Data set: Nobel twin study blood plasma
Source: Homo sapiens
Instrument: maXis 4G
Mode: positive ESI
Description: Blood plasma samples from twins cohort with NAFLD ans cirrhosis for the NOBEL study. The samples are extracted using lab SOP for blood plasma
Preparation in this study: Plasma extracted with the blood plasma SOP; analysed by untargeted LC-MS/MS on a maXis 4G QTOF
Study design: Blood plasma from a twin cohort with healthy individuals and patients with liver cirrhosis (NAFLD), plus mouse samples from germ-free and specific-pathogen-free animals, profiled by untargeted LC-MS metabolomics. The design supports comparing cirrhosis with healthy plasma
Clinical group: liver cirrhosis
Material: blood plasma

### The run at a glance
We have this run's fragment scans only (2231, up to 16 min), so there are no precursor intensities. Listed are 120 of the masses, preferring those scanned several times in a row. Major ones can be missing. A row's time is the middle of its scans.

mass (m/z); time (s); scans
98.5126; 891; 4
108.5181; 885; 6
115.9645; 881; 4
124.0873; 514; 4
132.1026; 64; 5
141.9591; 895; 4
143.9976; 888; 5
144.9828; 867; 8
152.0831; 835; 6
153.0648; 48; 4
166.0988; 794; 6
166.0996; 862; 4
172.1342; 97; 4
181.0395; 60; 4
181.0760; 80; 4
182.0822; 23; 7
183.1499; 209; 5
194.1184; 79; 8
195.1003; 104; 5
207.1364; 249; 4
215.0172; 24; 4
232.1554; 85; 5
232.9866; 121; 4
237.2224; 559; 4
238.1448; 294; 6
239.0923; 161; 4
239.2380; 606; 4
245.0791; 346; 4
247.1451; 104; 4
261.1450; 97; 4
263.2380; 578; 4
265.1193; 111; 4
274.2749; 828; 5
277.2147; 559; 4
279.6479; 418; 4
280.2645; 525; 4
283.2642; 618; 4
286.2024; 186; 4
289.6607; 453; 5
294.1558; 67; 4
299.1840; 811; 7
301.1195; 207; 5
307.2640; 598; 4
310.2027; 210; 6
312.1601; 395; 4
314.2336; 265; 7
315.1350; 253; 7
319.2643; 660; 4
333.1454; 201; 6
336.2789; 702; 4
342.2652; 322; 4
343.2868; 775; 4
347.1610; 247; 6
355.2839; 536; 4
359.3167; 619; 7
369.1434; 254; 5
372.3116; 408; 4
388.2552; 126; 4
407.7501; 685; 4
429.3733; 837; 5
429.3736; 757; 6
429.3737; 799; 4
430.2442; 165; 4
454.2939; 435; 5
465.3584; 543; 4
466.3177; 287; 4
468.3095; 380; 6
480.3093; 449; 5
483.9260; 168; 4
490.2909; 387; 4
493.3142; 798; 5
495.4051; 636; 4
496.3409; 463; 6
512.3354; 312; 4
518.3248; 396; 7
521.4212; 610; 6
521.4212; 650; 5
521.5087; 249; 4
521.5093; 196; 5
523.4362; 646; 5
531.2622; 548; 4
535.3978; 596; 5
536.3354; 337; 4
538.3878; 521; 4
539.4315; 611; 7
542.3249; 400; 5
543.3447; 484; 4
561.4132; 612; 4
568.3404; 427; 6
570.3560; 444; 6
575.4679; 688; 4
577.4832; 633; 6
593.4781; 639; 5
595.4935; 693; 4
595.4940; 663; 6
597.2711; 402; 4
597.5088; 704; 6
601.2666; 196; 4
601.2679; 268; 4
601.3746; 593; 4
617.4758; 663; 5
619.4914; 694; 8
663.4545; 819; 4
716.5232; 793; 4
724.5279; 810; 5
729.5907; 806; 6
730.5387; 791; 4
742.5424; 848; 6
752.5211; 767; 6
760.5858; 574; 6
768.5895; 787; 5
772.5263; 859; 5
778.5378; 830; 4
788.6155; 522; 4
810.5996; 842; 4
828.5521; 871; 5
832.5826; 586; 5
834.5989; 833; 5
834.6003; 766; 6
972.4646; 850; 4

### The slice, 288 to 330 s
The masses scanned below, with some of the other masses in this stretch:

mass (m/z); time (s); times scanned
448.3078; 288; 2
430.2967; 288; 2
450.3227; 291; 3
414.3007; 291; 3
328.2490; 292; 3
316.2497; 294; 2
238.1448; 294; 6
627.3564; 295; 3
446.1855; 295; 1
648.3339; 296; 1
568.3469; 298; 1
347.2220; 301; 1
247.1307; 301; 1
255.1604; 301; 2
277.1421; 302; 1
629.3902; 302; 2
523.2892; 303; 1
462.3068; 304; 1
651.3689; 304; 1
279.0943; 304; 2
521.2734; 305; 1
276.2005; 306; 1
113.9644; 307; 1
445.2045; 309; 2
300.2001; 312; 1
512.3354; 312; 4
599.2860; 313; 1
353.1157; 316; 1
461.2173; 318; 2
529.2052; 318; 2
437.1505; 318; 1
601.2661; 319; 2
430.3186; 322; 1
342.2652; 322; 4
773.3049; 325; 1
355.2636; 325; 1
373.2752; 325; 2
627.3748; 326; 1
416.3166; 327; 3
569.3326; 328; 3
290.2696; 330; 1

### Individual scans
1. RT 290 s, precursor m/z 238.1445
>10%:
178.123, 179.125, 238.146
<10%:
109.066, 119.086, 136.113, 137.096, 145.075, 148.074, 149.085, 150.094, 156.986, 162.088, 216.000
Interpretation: C13H20NO3+; most likely C13H19NO3 as [M+H]+. No structure assigned. (p = 0.84).
Peak formulas, by exact mass:
- m/z 136.113 C9H14N+
- m/z 137.096 C9H13O+
- m/z 178.123 C11H16NO+ loss of C2H4O2
- m/z 238.146 C13H20NO3+ (precursor)

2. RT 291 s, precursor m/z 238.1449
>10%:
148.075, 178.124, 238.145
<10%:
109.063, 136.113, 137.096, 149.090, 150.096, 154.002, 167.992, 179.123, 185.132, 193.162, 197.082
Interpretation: C13H20NO3+; most likely C13H19NO3 as [M+H]+. No structure assigned. This scan alone may not settle the call. (p = 0.83).
Peak formulas, by exact mass:
- m/z 136.113 C9H14N+
- m/z 137.096 C9H13O+
- m/z 178.124 C11H16NO+ loss of C2H4O2
- m/z 238.145 C13H20NO3+ (precursor)

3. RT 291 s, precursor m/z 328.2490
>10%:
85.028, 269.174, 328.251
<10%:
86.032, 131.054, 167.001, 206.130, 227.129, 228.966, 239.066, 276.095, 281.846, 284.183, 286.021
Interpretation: Best ion formula, uncertain: C18H34NO4+. (p = 0.78).
Peak formulas, by exact mass:
- m/z 85.028 C4H5O2+
- m/z 227.129 C12H19O4+
- m/z 328.251 C18H34NO4+ (precursor)

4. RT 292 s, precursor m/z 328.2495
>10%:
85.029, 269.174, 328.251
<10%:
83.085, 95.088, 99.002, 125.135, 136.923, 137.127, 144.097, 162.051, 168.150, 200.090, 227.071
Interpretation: Ion formula C18H34NO4+; adduct and structure open.

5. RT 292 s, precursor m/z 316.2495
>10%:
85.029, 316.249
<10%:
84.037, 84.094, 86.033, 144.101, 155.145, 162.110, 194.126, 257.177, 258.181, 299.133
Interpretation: Ion formula C17H34NO4+; adduct and structure open. This scan alone may not settle the call. (p = 0.98).
Peak formulas, by exact mass:
- m/z 85.029 C4H5O2+
- m/z 257.177 C14H25O4+ loss of C3H9N
- m/z 316.249 C17H34NO4+ (precursor)

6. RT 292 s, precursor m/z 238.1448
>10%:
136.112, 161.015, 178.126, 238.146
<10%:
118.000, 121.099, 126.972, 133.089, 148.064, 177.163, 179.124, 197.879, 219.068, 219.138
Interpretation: Ion formula C13H20NO3+; adduct and structure open. This scan alone may not settle the call.

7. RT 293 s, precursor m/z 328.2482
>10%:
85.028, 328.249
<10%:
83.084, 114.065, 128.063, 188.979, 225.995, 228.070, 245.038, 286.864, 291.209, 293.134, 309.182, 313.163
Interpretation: Best ion formula, uncertain: C18H34NO4+.

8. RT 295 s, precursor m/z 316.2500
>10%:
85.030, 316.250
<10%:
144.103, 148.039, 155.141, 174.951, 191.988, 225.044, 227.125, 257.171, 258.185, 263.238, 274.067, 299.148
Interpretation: Ion formula C17H34NO4+; adduct and structure open. (p = 0.97). Class: Fatty Acyls. This scan alone may not settle the call.
Peak formulas, by exact mass:
- m/z 85.030 C4H5O2+
- m/z 144.103 C7H14NO2+
- m/z 316.250 C17H34NO4+ (precursor)

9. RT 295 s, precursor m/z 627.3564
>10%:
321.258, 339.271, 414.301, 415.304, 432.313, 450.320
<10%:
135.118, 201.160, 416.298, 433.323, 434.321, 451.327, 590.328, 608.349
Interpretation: C32H52NO11+; most likely C32H51NO11 as [M+H]+. No structure assigned. What was isolated is the M+1 isotope of that ion. (p = 0.77)

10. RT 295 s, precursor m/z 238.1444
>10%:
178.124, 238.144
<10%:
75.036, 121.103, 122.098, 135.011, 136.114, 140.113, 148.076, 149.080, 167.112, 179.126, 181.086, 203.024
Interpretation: Best ion formula, uncertain: C13H20NO3+. (p = 0.75).
Peak formulas, by exact mass:
- m/z 122.098 C8H12N+
- m/z 136.114 C9H14N+
- m/z 148.076 C9H10NO+ loss of C4H10O2
- m/z 178.124 C11H16NO+ loss of C2H4O2
- m/z 181.086 C10H13O3+ loss of C3H7N
- m/z 238.144 C13H20NO3+ (precursor)

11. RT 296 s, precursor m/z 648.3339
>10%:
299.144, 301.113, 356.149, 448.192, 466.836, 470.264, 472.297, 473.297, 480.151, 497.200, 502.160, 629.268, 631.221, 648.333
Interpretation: Best ion formula, uncertain: C32H51NNaO11+. This scan alone may not settle the call. (p = 0.72).
Peak formulas, by exact mass:
- m/z 301.113 C10H21O10+
- m/z 470.264 C20H40NO11+
- m/z 480.151 C20H27NNaO11+
- m/z 497.200 C22H34NaO11+
- m/z 648.333 C32H51NNaO11+ (precursor)

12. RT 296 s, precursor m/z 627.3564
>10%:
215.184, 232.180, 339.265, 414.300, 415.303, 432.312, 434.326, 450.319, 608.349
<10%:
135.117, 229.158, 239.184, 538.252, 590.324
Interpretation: Best ion formula, uncertain: C32H52NO11+. What was isolated is the M+1 isotope of that ion. (p = 0.67)

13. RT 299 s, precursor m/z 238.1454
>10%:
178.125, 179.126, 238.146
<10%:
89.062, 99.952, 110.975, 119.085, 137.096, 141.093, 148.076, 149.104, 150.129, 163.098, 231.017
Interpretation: Ion formula C13H20NO3+; adduct and structure open. This scan alone may not settle the call.

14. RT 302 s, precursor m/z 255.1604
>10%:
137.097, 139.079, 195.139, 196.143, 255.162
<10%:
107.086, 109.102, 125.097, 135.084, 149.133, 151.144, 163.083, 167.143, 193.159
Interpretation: C14H23O4+; most likely C14H22O4 as [M+H]+. No structure assigned. (p = 0.85).
Peak formulas, by exact mass:
- m/z 107.086 C8H11+
- m/z 109.102 C8H13+
- m/z 125.097 C8H13O+
- m/z 137.097 C9H13O+
- m/z 149.133 C11H17+
- m/z 167.143 C11H19O+ loss of C3H4O3
- m/z 193.159 C13H21O+ loss of CH2O3
- m/z 195.139 C12H19O2+ loss of C2H4O2
- m/z 255.162 C14H23O4+ (precursor)

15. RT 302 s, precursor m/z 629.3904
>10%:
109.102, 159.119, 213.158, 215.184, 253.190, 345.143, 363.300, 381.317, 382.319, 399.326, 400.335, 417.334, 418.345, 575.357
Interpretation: Best ion formula, uncertain: C33H57O11+.

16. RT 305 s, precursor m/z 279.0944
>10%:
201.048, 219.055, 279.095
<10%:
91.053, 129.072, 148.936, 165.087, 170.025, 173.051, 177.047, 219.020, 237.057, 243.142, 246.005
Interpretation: Best ion formula, uncertain: C18H16OP+.

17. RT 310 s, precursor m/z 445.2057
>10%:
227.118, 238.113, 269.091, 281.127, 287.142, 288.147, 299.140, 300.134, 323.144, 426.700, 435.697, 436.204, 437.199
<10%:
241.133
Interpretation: No confident match or formula.

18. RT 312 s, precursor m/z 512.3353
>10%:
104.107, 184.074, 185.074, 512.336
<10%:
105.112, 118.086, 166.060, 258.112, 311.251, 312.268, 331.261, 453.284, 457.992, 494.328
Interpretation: A weak lead: LPC 16:0;O, C24H50NO8P, [M+H]+. (p = 0.94).
Peak formulas, by exact mass:
- m/z 104.107 C5H14NO+
- m/z 184.074 C5H15NO4P+
- m/z 494.328 C24H49NO7P+ loss of H2O
- m/z 512.336 C24H51NO8P+ (precursor)

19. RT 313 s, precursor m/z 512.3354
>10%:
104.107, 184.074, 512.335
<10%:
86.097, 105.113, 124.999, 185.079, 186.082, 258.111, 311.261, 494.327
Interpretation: A weak lead: LPC 16:0;O, C24H50NO8P, [M+H]+. (p = 0.96).
Peak formulas, by exact mass:
- m/z 104.107 C5H14NO+
- m/z 124.999 C2H6O4P+
- m/z 184.074 C5H15NO4P+
- m/z 311.261 C19H35O3+
- m/z 494.327 C24H49NO7P+ loss of H2O
- m/z 512.335 C24H51NO8P+ (precursor)

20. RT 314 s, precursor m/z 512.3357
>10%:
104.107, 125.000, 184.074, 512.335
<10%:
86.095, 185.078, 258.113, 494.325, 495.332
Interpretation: A weak lead: LPC 16:0;O, C24H50NO8P, [M+H]+. (p = 0.96).
Peak formulas, by exact mass:
- m/z 104.107 C5H14NO+
- m/z 125.000 C2H6O4P+
- m/z 184.074 C5H15NO4P+
- m/z 494.325 C24H49NO7P+ loss of H2O
- m/z 512.335 C24H51NO8P+ (precursor)

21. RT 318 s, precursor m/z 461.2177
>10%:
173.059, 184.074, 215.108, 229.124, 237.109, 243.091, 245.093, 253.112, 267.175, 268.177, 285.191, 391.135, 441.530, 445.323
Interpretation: Ion formula C25H33O8+; adduct and structure open. This scan alone may not settle the call.

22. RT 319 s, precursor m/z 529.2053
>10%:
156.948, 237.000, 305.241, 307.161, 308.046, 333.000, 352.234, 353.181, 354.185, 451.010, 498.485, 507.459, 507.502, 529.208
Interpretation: Ion formula C26H34NaO10+; adduct and structure open. This scan alone may not settle the call.

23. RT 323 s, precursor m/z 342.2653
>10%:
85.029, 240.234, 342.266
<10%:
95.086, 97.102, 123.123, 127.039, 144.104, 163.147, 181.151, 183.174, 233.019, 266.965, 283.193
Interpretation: Best ion formula, uncertain: C19H36NO4+. (p = 0.90).
Peak formulas, by exact mass:
- m/z 85.029 C4H5O2+
- m/z 95.086 C7H11+
- m/z 97.102 C7H13+
- m/z 127.039 C6H7O3+
- m/z 183.174 C12H23O+
- m/z 240.234 C15H30NO+
- m/z 283.193 C16H27O4+ loss of C3H9N
- m/z 342.266 C19H36NO4+ (precursor)

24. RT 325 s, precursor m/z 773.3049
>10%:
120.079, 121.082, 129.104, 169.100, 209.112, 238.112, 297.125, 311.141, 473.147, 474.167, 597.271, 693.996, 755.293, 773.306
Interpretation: Mass differences fit H2O to 755.293, C6H8O6 to 597.271.

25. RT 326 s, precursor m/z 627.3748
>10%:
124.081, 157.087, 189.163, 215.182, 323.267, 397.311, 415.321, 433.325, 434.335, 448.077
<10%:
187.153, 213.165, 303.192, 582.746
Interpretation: Ion formula C33H55O11+; adduct and structure open. (p = 0.90).
Peak formulas, by exact mass:
- m/z 157.087 C8H13O3+
- m/z 189.163 C14H21+
- m/z 213.165 C16H21+
- m/z 397.311 C27H41O2+
- m/z 415.321 C27H43O3+

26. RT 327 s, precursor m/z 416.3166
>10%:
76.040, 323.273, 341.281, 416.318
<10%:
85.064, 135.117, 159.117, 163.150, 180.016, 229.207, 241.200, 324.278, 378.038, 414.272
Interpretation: Ion formula C26H42NO3+; adduct and structure open.

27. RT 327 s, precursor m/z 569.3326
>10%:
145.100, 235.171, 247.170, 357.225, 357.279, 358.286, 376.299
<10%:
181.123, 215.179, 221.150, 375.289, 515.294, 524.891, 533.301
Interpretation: C30H49O10+; most likely C30H48O10 as [M+H]+. No structure assigned. (p = 0.77).
Peak formulas, by exact mass:
- m/z 181.123 C11H17O2+
- m/z 215.179 C16H23+
- m/z 235.171 C15H23O2+
- m/z 247.170 C16H23O2+
- m/z 357.279 C24H37O2+
- m/z 358.286 C24H38O2+•
- m/z 375.289 C24H39O3+
- m/z 376.299 C24H40O3+•
Candidates for C30H48O10 [M+H]+, with the chance of each:
- deoxycholoyl-24-O-(beta-glucuronate), CC(CCC(=O)OC1OC(C(=O)O)C(O)C(O)C1O)C1CCC2C3CCC4CC(O)CCC4(C)C3CC(O)C12C, p=0.06
- hyodeoxycholate 6-O-(beta-glucuronate), CC(CCC(=O)O)C1CCC2C3CC(OC4OC(C(=O)O)C(O)C(O)C4O)C4CC(O)CCC4(C)C3CCC12C, p=0.05
- other, p=0.89

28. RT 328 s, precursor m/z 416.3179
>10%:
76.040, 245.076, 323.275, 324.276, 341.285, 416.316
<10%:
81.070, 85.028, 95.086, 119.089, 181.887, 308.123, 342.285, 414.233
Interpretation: Ion formula C26H42NO3+; adduct and structure open.

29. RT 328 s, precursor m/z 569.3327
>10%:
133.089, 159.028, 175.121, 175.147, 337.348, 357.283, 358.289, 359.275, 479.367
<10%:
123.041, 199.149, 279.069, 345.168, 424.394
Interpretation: Best ion formula, uncertain: C30H49O10+. This scan alone may not settle the call.

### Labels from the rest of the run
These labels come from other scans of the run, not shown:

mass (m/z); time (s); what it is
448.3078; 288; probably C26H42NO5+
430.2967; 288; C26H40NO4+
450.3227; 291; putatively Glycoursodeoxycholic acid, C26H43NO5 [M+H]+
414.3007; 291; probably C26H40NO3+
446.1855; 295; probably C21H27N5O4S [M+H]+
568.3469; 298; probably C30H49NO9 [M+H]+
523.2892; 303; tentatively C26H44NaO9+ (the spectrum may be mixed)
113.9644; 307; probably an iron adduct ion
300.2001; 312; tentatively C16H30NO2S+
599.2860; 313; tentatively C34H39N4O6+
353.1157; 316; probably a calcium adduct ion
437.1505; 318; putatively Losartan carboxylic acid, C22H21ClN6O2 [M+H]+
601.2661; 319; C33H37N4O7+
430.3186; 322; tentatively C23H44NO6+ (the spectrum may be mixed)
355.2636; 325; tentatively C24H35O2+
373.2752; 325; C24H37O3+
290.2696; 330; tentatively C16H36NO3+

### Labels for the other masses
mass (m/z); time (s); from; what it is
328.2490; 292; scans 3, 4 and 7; tentatively C18H34NO4+
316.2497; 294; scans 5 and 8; probably C17H34NO4+
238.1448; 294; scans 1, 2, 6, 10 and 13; probably C13H19NO3 [M+H]+
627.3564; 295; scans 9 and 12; perhaps an isotope peak of C32H52NO11+
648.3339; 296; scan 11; tentatively C32H51NNaO11+
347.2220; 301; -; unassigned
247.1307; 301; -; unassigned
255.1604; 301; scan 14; probably C14H22O4 [M+H]+
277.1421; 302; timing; probably [M+Na]+ of the molecule that gives 255.1604 (C14H22O4)
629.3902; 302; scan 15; tentatively C33H57O11+
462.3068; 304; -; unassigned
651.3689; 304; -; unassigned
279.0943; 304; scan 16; tentatively C18H16OP+
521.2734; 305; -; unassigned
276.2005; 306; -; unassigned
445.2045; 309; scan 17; unassigned
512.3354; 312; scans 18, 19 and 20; tentatively LPC 16:0;O, C24H50NO8P [M+H]+
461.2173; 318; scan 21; probably C25H33O8+
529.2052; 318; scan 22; probably C26H34NaO10+
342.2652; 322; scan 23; tentatively C19H36NO4+
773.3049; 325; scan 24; unassigned
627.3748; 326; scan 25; C33H55O11+
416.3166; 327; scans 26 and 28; probably C26H42NO3+
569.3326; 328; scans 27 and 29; probably C30H48O10 [M+H]+

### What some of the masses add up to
- At 301 s, 2 masses probably come from one molecule, C14H22O4: 255.1604 [M+H]+ and 277.1421 [M+Na]+.